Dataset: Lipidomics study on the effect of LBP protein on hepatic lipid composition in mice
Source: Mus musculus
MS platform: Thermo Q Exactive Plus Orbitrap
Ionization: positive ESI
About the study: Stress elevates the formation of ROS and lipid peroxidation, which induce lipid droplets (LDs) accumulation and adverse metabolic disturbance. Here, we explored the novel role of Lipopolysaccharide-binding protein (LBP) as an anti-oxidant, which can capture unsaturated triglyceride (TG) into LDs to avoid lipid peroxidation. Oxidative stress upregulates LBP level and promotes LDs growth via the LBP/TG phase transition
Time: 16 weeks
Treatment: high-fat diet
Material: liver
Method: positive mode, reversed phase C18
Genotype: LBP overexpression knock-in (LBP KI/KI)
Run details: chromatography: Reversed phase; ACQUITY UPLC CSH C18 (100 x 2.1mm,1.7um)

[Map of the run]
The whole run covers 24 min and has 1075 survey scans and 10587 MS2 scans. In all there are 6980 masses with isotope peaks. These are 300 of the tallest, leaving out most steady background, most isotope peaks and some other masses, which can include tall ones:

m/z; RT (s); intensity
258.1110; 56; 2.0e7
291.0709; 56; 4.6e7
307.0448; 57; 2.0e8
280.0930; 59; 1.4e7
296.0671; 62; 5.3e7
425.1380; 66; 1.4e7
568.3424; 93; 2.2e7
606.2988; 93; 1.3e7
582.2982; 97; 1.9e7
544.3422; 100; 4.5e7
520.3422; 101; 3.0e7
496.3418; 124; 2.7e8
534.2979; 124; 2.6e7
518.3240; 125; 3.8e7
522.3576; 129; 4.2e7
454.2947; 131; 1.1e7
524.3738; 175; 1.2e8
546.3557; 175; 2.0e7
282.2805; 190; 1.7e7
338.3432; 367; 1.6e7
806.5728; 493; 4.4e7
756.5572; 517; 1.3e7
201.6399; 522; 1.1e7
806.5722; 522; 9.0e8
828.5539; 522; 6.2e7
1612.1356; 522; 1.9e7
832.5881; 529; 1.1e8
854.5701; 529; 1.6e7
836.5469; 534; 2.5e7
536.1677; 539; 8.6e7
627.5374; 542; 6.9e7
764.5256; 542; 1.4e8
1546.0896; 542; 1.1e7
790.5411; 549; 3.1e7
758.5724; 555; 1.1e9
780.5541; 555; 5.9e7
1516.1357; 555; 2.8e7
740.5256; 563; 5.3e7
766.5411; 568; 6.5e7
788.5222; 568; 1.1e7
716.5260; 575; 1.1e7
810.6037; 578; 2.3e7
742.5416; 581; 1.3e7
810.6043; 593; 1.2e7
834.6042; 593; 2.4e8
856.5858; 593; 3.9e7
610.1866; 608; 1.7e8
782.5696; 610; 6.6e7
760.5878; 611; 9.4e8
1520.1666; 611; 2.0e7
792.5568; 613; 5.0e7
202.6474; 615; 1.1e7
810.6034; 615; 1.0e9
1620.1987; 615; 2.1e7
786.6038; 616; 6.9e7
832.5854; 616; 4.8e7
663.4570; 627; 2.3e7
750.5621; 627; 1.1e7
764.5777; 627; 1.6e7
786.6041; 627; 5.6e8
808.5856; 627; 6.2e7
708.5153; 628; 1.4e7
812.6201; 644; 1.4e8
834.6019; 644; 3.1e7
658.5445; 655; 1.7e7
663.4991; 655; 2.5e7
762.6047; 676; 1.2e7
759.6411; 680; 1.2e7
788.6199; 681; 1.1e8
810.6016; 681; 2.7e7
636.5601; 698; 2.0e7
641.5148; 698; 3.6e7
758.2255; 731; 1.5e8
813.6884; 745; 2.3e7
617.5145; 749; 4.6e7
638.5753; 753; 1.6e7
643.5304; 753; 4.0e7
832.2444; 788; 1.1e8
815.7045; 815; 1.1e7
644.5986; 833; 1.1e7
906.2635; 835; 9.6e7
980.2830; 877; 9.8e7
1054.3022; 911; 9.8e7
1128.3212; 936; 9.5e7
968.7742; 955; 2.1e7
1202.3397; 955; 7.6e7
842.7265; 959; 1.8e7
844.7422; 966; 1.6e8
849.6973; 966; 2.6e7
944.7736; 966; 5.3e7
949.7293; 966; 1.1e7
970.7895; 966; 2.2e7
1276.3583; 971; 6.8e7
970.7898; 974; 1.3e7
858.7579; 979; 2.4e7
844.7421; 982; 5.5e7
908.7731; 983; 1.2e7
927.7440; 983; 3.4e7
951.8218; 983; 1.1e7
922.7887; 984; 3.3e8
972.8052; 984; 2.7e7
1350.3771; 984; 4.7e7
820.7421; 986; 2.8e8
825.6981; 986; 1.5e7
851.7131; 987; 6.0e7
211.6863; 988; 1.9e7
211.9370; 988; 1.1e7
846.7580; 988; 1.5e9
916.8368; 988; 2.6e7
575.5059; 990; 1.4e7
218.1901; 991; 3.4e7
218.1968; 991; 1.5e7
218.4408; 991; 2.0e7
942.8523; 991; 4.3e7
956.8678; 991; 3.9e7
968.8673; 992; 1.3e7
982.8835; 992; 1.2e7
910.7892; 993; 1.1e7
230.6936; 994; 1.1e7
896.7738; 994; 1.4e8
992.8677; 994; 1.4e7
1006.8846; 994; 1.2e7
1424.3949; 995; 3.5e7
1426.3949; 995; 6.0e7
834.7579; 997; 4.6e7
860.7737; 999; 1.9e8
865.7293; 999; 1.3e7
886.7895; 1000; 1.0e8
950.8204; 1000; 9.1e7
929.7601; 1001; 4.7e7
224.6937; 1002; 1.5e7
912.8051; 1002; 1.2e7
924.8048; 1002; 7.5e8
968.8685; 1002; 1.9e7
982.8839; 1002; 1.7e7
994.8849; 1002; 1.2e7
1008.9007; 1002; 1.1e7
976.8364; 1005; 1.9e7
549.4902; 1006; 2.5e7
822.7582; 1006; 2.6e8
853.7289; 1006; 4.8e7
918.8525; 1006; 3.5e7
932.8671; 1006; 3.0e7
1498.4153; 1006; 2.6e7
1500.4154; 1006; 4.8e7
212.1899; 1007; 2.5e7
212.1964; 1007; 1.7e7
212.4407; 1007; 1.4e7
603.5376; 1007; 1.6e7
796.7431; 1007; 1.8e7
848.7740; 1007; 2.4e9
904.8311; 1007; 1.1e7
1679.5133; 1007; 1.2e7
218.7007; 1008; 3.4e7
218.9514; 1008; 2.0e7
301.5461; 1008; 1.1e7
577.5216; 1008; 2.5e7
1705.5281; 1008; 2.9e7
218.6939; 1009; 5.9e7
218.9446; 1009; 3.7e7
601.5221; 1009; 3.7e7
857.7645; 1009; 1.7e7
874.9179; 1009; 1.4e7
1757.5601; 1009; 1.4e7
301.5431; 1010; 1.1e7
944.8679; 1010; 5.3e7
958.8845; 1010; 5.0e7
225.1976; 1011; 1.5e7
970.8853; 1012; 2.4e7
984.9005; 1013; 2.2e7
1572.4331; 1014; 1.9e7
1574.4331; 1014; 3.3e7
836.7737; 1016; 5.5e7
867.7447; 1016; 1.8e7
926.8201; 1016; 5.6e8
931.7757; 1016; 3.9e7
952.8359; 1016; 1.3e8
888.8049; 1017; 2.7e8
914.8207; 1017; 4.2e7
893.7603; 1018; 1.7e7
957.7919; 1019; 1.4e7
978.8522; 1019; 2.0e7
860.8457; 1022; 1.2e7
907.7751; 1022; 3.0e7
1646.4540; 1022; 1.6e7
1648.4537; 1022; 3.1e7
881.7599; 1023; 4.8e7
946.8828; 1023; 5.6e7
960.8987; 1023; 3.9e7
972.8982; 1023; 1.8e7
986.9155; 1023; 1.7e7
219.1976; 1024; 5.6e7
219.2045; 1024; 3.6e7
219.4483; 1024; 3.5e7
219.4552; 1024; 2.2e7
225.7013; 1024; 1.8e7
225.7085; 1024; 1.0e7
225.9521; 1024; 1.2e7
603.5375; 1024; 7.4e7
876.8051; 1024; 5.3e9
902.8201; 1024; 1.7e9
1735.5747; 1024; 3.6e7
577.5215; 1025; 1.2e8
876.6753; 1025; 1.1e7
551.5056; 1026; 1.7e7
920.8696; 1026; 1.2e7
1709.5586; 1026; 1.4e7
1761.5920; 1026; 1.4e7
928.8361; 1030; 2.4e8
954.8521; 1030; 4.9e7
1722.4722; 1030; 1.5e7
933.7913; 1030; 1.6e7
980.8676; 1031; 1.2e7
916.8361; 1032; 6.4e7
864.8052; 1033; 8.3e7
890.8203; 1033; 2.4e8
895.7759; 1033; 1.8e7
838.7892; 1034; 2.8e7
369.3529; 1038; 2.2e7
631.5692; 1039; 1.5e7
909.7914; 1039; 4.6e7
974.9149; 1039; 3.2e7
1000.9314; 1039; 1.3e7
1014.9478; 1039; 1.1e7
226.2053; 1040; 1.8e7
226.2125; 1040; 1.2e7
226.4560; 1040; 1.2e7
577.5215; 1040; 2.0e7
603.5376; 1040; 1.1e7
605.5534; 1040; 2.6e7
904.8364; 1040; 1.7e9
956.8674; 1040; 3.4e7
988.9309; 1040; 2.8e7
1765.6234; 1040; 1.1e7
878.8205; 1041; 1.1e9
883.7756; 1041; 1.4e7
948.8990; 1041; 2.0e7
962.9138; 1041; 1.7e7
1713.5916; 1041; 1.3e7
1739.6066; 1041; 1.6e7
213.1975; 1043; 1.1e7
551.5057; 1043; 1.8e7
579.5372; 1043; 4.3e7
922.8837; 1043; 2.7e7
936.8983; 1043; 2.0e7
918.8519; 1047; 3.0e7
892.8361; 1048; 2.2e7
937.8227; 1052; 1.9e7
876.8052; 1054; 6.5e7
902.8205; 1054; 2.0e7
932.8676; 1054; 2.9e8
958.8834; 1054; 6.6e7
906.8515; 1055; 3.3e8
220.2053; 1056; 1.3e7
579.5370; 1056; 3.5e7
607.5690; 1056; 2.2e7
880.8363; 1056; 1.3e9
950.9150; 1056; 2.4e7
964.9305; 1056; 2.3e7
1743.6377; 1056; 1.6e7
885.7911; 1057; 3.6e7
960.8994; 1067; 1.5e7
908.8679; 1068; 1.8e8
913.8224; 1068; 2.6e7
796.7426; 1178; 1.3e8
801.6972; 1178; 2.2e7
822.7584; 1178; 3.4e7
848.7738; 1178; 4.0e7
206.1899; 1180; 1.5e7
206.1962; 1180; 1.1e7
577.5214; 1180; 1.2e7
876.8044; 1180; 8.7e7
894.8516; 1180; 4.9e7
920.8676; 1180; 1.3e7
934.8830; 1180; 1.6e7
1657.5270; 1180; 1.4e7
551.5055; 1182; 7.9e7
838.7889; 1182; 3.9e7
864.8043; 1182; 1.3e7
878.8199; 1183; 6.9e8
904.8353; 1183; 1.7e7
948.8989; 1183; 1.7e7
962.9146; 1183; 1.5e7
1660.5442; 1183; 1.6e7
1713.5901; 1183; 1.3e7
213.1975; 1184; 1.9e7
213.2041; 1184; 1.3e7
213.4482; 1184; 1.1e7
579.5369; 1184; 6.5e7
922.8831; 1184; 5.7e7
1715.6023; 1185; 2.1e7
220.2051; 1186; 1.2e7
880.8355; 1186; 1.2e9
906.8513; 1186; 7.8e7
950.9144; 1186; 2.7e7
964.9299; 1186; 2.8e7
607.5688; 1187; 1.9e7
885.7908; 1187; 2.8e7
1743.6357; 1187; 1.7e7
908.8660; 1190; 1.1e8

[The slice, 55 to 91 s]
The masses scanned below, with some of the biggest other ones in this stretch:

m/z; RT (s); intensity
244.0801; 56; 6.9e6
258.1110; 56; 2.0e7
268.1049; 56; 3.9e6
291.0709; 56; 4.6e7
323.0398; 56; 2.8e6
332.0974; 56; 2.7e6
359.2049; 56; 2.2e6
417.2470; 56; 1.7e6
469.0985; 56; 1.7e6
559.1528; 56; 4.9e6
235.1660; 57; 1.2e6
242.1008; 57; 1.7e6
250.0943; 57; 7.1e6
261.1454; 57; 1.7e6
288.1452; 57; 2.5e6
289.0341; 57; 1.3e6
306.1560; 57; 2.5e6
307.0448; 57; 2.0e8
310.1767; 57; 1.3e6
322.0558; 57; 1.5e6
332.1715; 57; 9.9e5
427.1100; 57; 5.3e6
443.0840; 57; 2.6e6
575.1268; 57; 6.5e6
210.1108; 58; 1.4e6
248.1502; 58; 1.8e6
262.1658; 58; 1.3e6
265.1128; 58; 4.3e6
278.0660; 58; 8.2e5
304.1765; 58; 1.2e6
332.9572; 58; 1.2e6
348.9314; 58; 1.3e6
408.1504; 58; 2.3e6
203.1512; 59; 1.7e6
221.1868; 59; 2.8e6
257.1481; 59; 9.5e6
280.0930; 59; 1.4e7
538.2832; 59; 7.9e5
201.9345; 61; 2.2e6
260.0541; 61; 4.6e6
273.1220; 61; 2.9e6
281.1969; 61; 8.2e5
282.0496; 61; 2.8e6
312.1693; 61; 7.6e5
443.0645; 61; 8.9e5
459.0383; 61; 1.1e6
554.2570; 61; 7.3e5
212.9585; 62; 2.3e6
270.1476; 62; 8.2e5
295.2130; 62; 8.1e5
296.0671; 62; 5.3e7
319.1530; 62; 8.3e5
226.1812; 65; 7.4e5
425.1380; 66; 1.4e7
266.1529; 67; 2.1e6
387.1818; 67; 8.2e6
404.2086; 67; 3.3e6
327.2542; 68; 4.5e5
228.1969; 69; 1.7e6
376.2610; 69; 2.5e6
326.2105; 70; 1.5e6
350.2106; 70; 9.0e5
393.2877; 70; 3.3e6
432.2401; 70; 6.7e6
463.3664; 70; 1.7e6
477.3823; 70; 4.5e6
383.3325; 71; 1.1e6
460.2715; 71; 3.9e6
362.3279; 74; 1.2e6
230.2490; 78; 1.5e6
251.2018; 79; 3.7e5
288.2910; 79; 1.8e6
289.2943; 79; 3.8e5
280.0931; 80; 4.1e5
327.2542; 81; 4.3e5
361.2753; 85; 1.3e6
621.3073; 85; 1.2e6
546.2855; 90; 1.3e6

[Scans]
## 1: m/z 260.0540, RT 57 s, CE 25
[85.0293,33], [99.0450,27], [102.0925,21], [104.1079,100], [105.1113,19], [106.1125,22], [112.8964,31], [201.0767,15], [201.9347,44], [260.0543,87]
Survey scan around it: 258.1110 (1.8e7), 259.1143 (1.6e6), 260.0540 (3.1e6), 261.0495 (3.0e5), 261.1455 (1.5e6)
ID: Ion formula probably C11H11NNaO5+. This ion alone may not settle the call.

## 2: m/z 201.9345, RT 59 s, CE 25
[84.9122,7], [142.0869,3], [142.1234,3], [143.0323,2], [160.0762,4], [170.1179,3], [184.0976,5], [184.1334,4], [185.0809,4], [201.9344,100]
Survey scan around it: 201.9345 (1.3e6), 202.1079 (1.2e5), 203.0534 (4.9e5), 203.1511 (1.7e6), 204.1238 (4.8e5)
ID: Unknown.

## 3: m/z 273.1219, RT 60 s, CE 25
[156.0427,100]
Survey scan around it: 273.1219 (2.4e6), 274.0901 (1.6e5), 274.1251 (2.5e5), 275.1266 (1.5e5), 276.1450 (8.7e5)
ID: The ion is C10H22KN2O4+. This ion alone may not settle the call.
Fragment ions:
- 156.0427 C5H11KNO2+ (loss of C5H11NO2)

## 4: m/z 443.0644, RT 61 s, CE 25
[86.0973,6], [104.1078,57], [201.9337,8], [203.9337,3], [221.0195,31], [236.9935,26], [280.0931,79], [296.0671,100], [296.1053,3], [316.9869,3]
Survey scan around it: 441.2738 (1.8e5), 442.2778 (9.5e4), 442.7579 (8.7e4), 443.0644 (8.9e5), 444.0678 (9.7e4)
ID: By mass alone: 104.1078 C5H14NO+, 86.0973 C5H12N+. Candidate ion formulas, none certain: C13H21N2O11P2+ 0.40.

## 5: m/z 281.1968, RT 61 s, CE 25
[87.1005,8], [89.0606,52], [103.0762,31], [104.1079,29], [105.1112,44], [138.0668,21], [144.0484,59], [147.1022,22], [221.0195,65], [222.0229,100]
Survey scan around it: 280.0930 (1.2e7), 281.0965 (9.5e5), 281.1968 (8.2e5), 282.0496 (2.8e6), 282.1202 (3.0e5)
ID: Ion formula probably C13H29O6+. This scan alone may not settle the call. Some main peaks are unassigned, so the spectrum may be mixed. The spectrum may be mixed.

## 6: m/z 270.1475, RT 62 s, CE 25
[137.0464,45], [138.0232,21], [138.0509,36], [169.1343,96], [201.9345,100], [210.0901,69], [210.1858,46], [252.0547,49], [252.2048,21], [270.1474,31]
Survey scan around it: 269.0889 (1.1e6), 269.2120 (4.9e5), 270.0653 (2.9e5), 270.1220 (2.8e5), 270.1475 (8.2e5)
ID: Unknown. The spectrum may be mixed.

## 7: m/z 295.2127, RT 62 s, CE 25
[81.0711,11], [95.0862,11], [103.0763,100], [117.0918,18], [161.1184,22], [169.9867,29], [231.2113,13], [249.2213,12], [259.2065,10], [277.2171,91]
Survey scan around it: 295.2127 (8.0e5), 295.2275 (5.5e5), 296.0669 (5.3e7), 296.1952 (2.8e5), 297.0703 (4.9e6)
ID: Ion formula probably C14H31O6+.
Fragment ions:
- 161.1184 C8H17O3+ (loss of C6H14O3)
- 117.0918 C6H13O2+ (loss of C8H18O4)
- 103.0763 C5H11O2+ (loss of C9H20O4)
- 95.0862 C7H11+
- 81.0711 C6H9+

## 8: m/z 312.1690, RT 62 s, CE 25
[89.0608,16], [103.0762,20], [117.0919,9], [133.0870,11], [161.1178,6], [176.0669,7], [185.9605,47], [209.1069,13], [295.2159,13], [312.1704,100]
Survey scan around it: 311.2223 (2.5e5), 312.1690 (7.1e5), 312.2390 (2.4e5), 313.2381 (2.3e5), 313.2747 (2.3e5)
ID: By mass alone: 133.0870 C6H13O3+, 117.0919 C6H13O2+, 103.0762 C5H11O2+, 89.0608 C4H9O2+.

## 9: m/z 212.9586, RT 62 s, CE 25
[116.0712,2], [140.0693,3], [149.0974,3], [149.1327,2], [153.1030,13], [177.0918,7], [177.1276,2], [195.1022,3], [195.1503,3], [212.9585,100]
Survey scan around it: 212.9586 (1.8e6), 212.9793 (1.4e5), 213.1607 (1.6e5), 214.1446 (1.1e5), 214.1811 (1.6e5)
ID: No confident match or formula.

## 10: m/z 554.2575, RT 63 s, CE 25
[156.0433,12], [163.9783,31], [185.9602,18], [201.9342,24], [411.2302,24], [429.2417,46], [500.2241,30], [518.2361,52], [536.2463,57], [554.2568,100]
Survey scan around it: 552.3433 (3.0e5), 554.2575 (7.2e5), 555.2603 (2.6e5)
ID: Ion formula probably C26H45KNO7S+. Class: Steroids and steroid derivatives. This ion alone may not settle the call.
Fragment ions:
- 554.2568 C26H45KNO7S+ (precursor)
- 518.2361 C26H41KNO5S+ (loss of 2 H2O)
- 163.9783 C2H7KNO3S+
- 156.0433 C5H11KNO2+

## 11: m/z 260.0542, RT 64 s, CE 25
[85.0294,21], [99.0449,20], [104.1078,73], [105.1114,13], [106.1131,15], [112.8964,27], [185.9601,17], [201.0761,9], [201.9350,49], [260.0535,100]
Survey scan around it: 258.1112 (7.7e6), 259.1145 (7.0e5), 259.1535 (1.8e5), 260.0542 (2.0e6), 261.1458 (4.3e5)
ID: By mass alone: 104.1078 C5H14NO+, 99.0449 C5H7O2+, 85.0294 C4H5O2+.

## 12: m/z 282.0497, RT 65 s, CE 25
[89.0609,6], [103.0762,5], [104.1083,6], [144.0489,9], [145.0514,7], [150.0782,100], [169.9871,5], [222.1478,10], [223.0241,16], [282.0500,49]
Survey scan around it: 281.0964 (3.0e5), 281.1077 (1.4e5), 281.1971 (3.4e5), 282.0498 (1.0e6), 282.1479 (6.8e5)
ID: By mass alone: 89.0609 C4H9O2+. The spectrum may be mixed.

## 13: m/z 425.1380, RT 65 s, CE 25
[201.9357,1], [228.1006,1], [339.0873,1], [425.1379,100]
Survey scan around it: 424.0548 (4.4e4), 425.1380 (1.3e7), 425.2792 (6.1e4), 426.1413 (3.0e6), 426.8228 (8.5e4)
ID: Likely formula C22H26O6 ([M+K]+, ion C22H26KO6+). This ion alone may not settle the call.
Fragment ions:
- 425.1379 C22H26KO6+ (precursor)
- 228.1006 C11H16O5+•

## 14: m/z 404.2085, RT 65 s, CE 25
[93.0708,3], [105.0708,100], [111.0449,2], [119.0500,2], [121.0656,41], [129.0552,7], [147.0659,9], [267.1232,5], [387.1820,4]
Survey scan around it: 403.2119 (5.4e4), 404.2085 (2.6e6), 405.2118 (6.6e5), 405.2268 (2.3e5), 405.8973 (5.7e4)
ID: Appears at about the same time as scan 13, and together they fit one molecule, C22H26O6, as [M+K]+ there and [M+NH4]+ here. That would make the ion C22H30NO6+.
Candidates for C22H26O6 [M+NH4]+, with the chance of each:
- Cc1ccc(C2OC3COC(c4ccc(C)cc4)OC3C(C(O)CO)O2)cc1, p=0.47
- Cc1ccc(C2OCC(C(O)C(O)C3COC(c4ccc(C)cc4)O3)O2)cc1, p=0.09
- Cc1ccccc1C1OC2COC(c3ccccc3C)OC2C(C(O)CO)O1, p=0.04
- Cc1ccc(C2OCC(C3OC(c4ccc(C)cc4)OC3C(O)CO)O2)cc1, p=0.03
- none of these, p=0.37
Fragment ions:
- 387.1820 C22H27O6+ (loss of NH3)
- 147.0659 C6H11O4+
- 129.0552 C6H9O3+
- 121.0656 C8H9O+
- 105.0708 C8H9+

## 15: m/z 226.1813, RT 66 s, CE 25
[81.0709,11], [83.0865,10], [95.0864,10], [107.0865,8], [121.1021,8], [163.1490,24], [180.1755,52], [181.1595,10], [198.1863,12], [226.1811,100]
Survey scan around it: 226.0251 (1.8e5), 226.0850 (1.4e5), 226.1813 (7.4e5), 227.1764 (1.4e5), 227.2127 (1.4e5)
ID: Level 3: related to the [M+H-H2O]+ ion of Brassylic acid, O=C(O)CCCCCCCCCCCC(=O)O, with +HN -O (-0.9840 Da). Ion formula C13H24NO2+. The formula is firmer than the structure.
Fragment ions:
- 226.1811 C13H24NO2+ (precursor)
- 181.1595 C12H21O+ (loss of CH3NO)
- 180.1755 C12H22N+ (loss of CH2O2)
- 163.1490 C12H19+ (loss of CH5NO2)
- 121.1021 C9H13+ (loss of C4H11NO2)
- 107.0865 C8H11+ (loss of C5H13NO2)
- 95.0864 C7H11+ (loss of C6H13NO2)
- 83.0865 C6H11+ (loss of C7H13NO2)
- 81.0709 C6H9+ (loss of C7H15NO2)

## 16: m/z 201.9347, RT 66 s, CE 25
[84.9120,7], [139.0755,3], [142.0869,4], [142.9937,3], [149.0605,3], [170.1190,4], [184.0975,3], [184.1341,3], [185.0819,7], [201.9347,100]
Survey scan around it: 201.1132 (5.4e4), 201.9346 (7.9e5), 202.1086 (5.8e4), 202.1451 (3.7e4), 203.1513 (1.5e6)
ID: Unknown.

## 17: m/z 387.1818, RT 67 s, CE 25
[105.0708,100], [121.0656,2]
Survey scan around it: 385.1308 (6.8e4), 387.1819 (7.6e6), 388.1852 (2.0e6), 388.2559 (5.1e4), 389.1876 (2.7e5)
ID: Appears at about the same time as scan 13, and the two masses fit one molecule, C22H26O6, as [M+K]+ there and [M+H]+ here. The ion is then C22H27O6+.
Fragment ions:
- 105.0708 C8H9+

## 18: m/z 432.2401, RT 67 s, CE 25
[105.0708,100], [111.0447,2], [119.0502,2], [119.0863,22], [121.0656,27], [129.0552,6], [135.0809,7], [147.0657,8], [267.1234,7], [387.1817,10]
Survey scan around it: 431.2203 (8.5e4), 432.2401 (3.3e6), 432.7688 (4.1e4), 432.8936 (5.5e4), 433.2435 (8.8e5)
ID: The ion is C24H34NO6+.
Fragment ions:
- 147.0657 C6H11O4+
- 135.0809 C9H11O+
- 129.0552 C6H9O3+
- 121.0656 C8H9O+
- 119.0863 C9H11+
- 105.0708 C8H9+

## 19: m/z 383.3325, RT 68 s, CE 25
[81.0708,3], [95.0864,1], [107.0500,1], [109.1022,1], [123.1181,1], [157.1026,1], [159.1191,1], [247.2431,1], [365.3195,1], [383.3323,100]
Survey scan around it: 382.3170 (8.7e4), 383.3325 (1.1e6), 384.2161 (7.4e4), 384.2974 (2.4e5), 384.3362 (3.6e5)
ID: [M+H]+ of C27H42O; best candidate, uncertain: 3,5-cholestadien-7-one, CC(C)CCCC(C)C1CCC2C3C(=O)C=C4C=CCCC4(C)C3CCC12C. Class: Steroids and steroid derivatives.
Candidates, with the chance of each:
- 3,5-cholestadien-7-one, CC(C)CCCC(C)C1CCC2C3C(=O)C=C4C=CCCC4(C)C3CCC12C as [M+H]+, p=0.51
- CC(C)CCCC(C)C1CCC2C3=CC=C4CC(=O)CCC4(C)C3CCC21C as [M+H]+, p=0.13
- 7-Oxocholesterol, CC(C)CCCC(C)C1CCC2C3C(=O)C=C4CC(O)CCC4(C)C3CCC12C as [M+H-H2O]+, p=0.04
- CC(C)CCCC(C)C1CCC2C3C(C=O)=C4C=CCCC4(C)C3CCC12C as [M+H]+, p=0.04
- none of these, p=0.28
Fragment ions:
- 383.3323 C27H43O+ (precursor)
- 247.2431 C18H31+ (loss of C9H12O)
- 159.1191 C12H15+
- 157.1026 C12H13+
- 123.1181 C9H15+
- 109.1022 C8H13+
- 107.0500 C7H7O+
- 95.0864 C7H11+
- 81.0708 C6H9+

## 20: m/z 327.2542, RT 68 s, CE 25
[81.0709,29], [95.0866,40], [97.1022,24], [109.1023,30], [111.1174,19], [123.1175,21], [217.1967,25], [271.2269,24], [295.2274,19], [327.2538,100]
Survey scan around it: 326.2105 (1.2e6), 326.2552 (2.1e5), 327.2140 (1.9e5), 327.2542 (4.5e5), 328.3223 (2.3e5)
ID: The ion is C19H35O4+.
Fragment ions:
- 327.2538 C19H35O4+ (precursor)
- 217.1967 C16H25+
- 123.1175 C9H15+
- 111.1174 C8H15+
- 109.1023 C8H13+
- 97.1022 C7H13+
- 95.0866 C7H11+
- 81.0709 C6H9+

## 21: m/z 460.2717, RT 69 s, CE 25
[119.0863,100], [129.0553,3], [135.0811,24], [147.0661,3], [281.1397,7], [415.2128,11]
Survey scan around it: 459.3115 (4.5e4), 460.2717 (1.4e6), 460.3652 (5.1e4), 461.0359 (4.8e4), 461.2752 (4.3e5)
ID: Candidate ion formulas, none certain: C26H38NO6+ 0.90. Assuming C26H38NO6+: fragment formulas: 281.1397 C15H21O5+, 135.0811 C9H11O+, 119.0863 C9H11+.

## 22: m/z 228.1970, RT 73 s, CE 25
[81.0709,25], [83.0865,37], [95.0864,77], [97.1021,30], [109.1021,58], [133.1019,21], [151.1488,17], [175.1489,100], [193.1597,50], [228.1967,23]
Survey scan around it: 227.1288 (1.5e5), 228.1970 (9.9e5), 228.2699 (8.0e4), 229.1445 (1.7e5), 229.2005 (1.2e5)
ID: The ion is C13H26NO2+. Class: Fatty Acyls.
Fragment ions:
- 228.1967 C13H26NO2+ (precursor)
- 193.1597 C13H21O+ (loss of H2O + NH3)
- 175.1489 C13H19+ (loss of 2 H2O + NH3)
- 151.1488 C11H19+ (loss of C2H7NO2)
- 133.1019 C10H13+
- 109.1021 C8H13+ (loss of C5H13NO2)
- 97.1021 C7H13+ (loss of C6H13NO2)
- 95.0864 C7H11+ (loss of C6H15NO2)
- 83.0865 C6H11+ (loss of C7H15NO2)
- 81.0709 C6H9+ (loss of C7H17NO2)

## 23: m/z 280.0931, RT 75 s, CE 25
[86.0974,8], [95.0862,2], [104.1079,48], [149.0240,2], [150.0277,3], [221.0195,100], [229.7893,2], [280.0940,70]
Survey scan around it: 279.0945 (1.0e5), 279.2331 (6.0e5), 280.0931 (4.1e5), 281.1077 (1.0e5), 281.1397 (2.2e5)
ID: Glycero-3-phosphocholine, C[N+](C)(C)CCOP(=O)([O-])OCC(O)CO; C8H20NO6P, [M+Na]+. No standard was run. Class: Glycerophospholipids.
Candidates for C8H20NO6P [M+Na]+, with the chance of each:
- Glycero-3-phosphocholine, C[N+](C)(C)CCOP(=O)([O-])OCC(O)CO, p=0.97
- none of these, p=0.03
Fragment ions:
- 280.0940 C8H20NNaO6P+ (precursor)
- 221.0195 C5H11NaO6P+ (*CCOP(=O)([O-])OCC(O)CO)
- 104.1079 C5H14NO+ choline
- 86.0974 C5H12N+ (loss of C3H8NaO6P)

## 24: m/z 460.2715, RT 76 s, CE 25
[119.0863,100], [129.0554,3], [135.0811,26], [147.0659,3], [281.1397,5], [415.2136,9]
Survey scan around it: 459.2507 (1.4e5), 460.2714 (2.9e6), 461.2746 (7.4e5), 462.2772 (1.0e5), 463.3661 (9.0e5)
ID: Formula only (level 4): ion C26H38NO6+; adduct uncertain.
Fragment ions:
- 415.2136 C24H31O6+ (loss of C2H7N)
- 281.1397 C15H21O5+ (loss of C11H17NO)
- 135.0811 C9H11O+
- 119.0863 C9H11+

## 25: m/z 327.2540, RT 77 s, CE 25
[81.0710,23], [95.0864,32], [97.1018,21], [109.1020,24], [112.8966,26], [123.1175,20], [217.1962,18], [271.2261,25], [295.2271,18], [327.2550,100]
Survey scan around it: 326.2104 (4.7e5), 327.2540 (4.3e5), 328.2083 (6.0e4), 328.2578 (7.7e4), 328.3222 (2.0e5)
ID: The ion is C19H35O4+.
Fragment ions:
- 327.2550 C19H35O4+ (precursor)
- 217.1962 C16H25+
- 123.1175 C9H15+
- 109.1020 C8H13+
- 97.1018 C7H13+
- 95.0864 C7H11+
- 81.0710 C6H9+

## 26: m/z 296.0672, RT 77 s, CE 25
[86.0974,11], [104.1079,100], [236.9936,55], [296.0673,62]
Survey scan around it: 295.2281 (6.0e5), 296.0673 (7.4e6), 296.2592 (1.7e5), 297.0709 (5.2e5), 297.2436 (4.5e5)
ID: Glycero-3-phosphocholine, C[N+](C)(C)CCOP(=O)([O-])OCC(O)CO; C8H20NO6P, [M+K]+. No standard was run. Class: Glycerophospholipids.
Candidates for C8H20NO6P [M+K]+, with the chance of each:
- Glycero-3-phosphocholine, C[N+](C)(C)CCOP(=O)([O-])OCC(O)CO, p=0.95
- none of these, p=0.05
Fragment ions:
- 296.0673 C8H20KNO6P+ (precursor)
- 236.9936 C5H11KO6P+ (*CCOP(=O)([O-])OCC(O)CO)
- 104.1079 C5H14NO+ choline
- 86.0974 C5H12N+

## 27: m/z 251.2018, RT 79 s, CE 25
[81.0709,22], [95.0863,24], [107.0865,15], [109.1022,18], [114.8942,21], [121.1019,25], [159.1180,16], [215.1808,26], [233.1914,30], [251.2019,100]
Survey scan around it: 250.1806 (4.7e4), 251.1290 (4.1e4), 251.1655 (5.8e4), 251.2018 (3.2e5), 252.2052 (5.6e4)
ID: The ion is C16H27O2+.
Fragment ions:
- 251.2019 C16H27O2+ (precursor)
- 233.1914 C16H25O+ (loss of H2O)
- 215.1808 C16H23+ (loss of 2 H2O)
- 121.1019 C9H13+ (loss of C7H14O2)
- 109.1022 C8H13+ (loss of C8H14O2)
- 107.0865 C8H11+ (loss of C8H16O2)
- 95.0863 C7H11+ (loss of C9H16O2)
- 81.0709 C6H9+ (loss of C10H18O2)

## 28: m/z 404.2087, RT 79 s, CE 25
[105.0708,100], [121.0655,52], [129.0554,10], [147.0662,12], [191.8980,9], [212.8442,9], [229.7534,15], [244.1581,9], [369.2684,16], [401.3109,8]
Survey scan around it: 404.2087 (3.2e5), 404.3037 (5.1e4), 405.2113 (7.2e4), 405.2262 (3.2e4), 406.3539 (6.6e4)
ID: This mass peaks at the same time as that of scan 13, and the two masses fit one molecule, C22H26O6, as [M+K]+ there and [M+NH4]+ here. That would make the ion C22H30NO6+.
Candidates for C22H26O6 [M+NH4]+, with the chance of each:
- Cc1ccc(C2OC3COC(c4ccc(C)cc4)OC3C(C(O)CO)O2)cc1, p=0.47
- Cc1ccc(C2OCC(C(O)C(O)C3COC(c4ccc(C)cc4)O3)O2)cc1, p=0.09
- Cc1ccccc1C1OC2COC(c3ccccc3C)OC2C(C(O)CO)O1, p=0.04
- Cc1ccc(C2OCC(C3OC(c4ccc(C)cc4)OC3C(O)CO)O2)cc1, p=0.03
- none of these, p=0.37
Fragment ions:
- 147.0662 C6H11O4+
- 129.0554 C6H9O3+
- 121.0655 C8H9O+
- 105.0708 C8H9+

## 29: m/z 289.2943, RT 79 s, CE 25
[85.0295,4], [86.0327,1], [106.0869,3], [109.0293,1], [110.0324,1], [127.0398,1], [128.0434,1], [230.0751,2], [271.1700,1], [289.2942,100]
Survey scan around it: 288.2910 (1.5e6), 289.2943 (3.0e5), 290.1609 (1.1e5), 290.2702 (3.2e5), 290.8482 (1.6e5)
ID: The ion is C17H38NO2+. The selected precursor is its M+1 isotope peak.

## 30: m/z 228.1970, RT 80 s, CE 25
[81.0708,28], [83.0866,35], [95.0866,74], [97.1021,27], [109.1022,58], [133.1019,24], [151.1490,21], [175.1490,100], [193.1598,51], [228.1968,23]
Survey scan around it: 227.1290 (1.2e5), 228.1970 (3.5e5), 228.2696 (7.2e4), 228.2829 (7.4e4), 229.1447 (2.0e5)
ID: The ion is C13H26NO2+. Class: Fatty Acyls.
Fragment ions:
- 228.1968 C13H26NO2+ (precursor)
- 193.1598 C13H21O+ (loss of H2O + NH3)
- 175.1490 C13H19+ (loss of 2 H2O + NH3)
- 151.1490 C11H19+ (loss of C2H7NO2)
- 133.1019 C10H13+
- 109.1022 C8H13+ (loss of C5H13NO2)
- 97.1021 C7H13+ (loss of C6H13NO2)
- 95.0866 C7H11+ (loss of C6H15NO2)
- 83.0866 C6H11+ (loss of C7H15NO2)
- 81.0708 C6H9+ (loss of C7H17NO2)

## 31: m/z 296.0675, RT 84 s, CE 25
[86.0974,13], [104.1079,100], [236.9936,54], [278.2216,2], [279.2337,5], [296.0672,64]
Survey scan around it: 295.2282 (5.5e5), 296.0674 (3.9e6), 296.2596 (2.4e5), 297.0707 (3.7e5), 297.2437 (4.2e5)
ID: Glycero-3-phosphocholine, C[N+](C)(C)CCOP(=O)([O-])OCC(O)CO; C8H20NO6P, [M+K]+. No standard was run. Class: Glycerophospholipids.
Candidates for C8H20NO6P [M+K]+, with the chance of each:
- Glycero-3-phosphocholine, C[N+](C)(C)CCOP(=O)([O-])OCC(O)CO, p=0.95
- none of these, p=0.05
Fragment ions:
- 296.0672 C8H20KNO6P+ (precursor)
- 236.9936 C5H11KO6P+ (*CCOP(=O)([O-])OCC(O)CO)
- 104.1079 C5H14NO+ choline
- 86.0974 C5H12N+

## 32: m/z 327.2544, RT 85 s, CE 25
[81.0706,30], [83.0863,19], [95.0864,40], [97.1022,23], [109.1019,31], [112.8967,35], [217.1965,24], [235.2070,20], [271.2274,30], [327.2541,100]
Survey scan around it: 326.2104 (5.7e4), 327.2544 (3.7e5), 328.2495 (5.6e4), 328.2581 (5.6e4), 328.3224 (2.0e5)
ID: The ion is C19H35O4+.
Fragment ions:
- 327.2541 C19H35O4+ (precursor)
- 235.2070 C16H27O+ (loss of C3H8O3)
- 217.1965 C16H25+
- 109.1019 C8H13+
- 97.1022 C7H13+
- 95.0864 C7H11+
- 83.0863 C6H11+
- 81.0706 C6H9+

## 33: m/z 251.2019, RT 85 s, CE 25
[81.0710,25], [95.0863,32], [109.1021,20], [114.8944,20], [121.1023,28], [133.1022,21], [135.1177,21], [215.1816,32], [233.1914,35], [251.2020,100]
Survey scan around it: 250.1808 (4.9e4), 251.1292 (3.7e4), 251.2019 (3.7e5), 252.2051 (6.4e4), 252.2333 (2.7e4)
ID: The ion is C16H27O2+.
Fragment ions:
- 251.2020 C16H27O2+ (precursor)
- 233.1914 C16H25O+ (loss of H2O)
- 215.1816 C16H23+ (loss of 2 H2O)
- 135.1177 C10H15+ (loss of C6H12O2)
- 133.1022 C10H13+ (loss of C6H14O2)
- 121.1023 C9H13+ (loss of C7H14O2)
- 109.1021 C8H13+ (loss of C8H14O2)
- 95.0863 C7H11+ (loss of C9H16O2)
- 81.0710 C6H9+ (loss of C10H18O2)

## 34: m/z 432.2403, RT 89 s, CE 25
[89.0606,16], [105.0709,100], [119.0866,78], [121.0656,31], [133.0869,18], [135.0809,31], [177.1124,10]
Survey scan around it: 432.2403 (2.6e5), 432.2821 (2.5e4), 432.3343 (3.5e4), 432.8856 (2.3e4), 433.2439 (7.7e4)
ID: Ion formula probably C24H34NO6+.
Fragment ions:
- 135.0809 C9H11O+
- 121.0656 C8H9O+
- 119.0866 C9H11+
- 105.0709 C8H9+

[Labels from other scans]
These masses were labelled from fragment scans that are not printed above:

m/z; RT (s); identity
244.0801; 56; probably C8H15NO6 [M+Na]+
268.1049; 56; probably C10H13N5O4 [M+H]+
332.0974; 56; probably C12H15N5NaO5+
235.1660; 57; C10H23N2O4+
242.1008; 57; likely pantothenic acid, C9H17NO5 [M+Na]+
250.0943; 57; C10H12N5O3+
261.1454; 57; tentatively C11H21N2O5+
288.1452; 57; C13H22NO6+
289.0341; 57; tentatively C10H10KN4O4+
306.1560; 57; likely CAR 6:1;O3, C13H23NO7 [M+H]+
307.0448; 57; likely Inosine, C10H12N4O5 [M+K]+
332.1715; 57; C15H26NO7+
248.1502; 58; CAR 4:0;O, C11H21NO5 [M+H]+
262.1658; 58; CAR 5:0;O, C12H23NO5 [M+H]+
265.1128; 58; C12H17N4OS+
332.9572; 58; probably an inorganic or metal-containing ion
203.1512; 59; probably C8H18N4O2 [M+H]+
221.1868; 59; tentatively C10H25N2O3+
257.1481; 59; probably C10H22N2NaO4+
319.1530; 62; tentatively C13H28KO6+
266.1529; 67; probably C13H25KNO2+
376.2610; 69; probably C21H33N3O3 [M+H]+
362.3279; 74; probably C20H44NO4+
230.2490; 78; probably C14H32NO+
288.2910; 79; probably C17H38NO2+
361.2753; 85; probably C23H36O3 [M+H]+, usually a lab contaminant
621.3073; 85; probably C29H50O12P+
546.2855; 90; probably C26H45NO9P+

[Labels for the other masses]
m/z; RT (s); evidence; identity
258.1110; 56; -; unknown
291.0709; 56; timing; probably [M+Na]+ of the molecule that gives 307.0448 (likely Inosine)
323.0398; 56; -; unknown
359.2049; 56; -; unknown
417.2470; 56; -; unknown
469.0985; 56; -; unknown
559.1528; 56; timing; probably [2M+Na]+ of the molecule that gives 307.0448 (likely Inosine)
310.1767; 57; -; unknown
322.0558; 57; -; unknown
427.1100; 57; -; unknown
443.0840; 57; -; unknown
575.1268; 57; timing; probably [2M+K]+ of the molecule that gives 307.0448 (likely Inosine)
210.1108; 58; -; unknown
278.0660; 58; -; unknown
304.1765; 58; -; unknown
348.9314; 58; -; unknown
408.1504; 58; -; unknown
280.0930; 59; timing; probably [M+Na]+ of the molecule that gives 296.0671 (Glycero-3-phosphocholine)
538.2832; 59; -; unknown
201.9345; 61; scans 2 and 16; unknown
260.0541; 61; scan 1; tentatively C11H11NNaO5+
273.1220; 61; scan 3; probably C10H22KN2O4+
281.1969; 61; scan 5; tentatively C13H29O6+ (the spectrum may be mixed)
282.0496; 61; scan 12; unknown
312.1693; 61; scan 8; unknown
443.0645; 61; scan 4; unknown
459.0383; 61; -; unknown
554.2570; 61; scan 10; tentatively C26H45KNO7S+
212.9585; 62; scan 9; unknown
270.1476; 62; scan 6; unknown
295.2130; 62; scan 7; tentatively C14H31O6+
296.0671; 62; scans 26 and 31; Glycero-3-phosphocholine, C8H20NO6P [M+K]+
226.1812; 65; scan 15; C13H24NO2+
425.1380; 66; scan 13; probably C22H26O6 [M+K]+
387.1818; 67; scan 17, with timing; probably [M+H]+ of the molecule that gives 425.1380 (C22H26O6)
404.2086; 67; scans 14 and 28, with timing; probably [M+NH4]+ of the molecule that gives 425.1380 (C22H26O6)
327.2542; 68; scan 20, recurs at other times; C19H35O4+ (perhaps background, or a peak's tail)
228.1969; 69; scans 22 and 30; C13H26NO2+
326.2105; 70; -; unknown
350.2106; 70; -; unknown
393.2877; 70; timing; probably [M+NH4]+ of the molecule that gives 376.2610 (C21H33N3O3)
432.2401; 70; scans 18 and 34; C24H34NO6+
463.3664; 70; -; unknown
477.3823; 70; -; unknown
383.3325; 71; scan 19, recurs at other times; tentatively 3,5-cholestadien-7-one, C27H42O [M+H]+ (perhaps background, or a peak's tail)
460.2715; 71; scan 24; C26H38NO6+
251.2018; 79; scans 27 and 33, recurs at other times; C16H27O2+ (perhaps background, or a peak's tail)
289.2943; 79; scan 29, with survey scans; probably an isotope peak of 288.2910
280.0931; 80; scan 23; Glycero-3-phosphocholine, C8H20NO6P [M+Na]+
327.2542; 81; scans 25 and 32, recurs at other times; C19H35O4+ (perhaps background, or a peak's tail)

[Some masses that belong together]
- At 57 s, 4 masses probably come from one molecule, likely Inosine (C10H12N4O5): 307.0448 [M+K]+, 291.0709 [M+Na]+, 559.1528 [2M+Na]+ and 575.1268 [2M+K]+.
- At 62 s, 2 masses probably come from one molecule, Glycero-3-phosphocholine (C8H20NO6P): 296.0671 [M+K]+ and 280.0930 [M+Na]+.
- At 66 s, 3 masses probably come from one molecule, C22H26O6: 425.1380 [M+K]+, 387.1818 [M+H]+ and 404.2086 [M+NH4]+.
- At 69 s, 2 masses probably come from one molecule, C21H33N3O3: 376.2610 [M+H]+ and 393.2877 [M+NH4]+.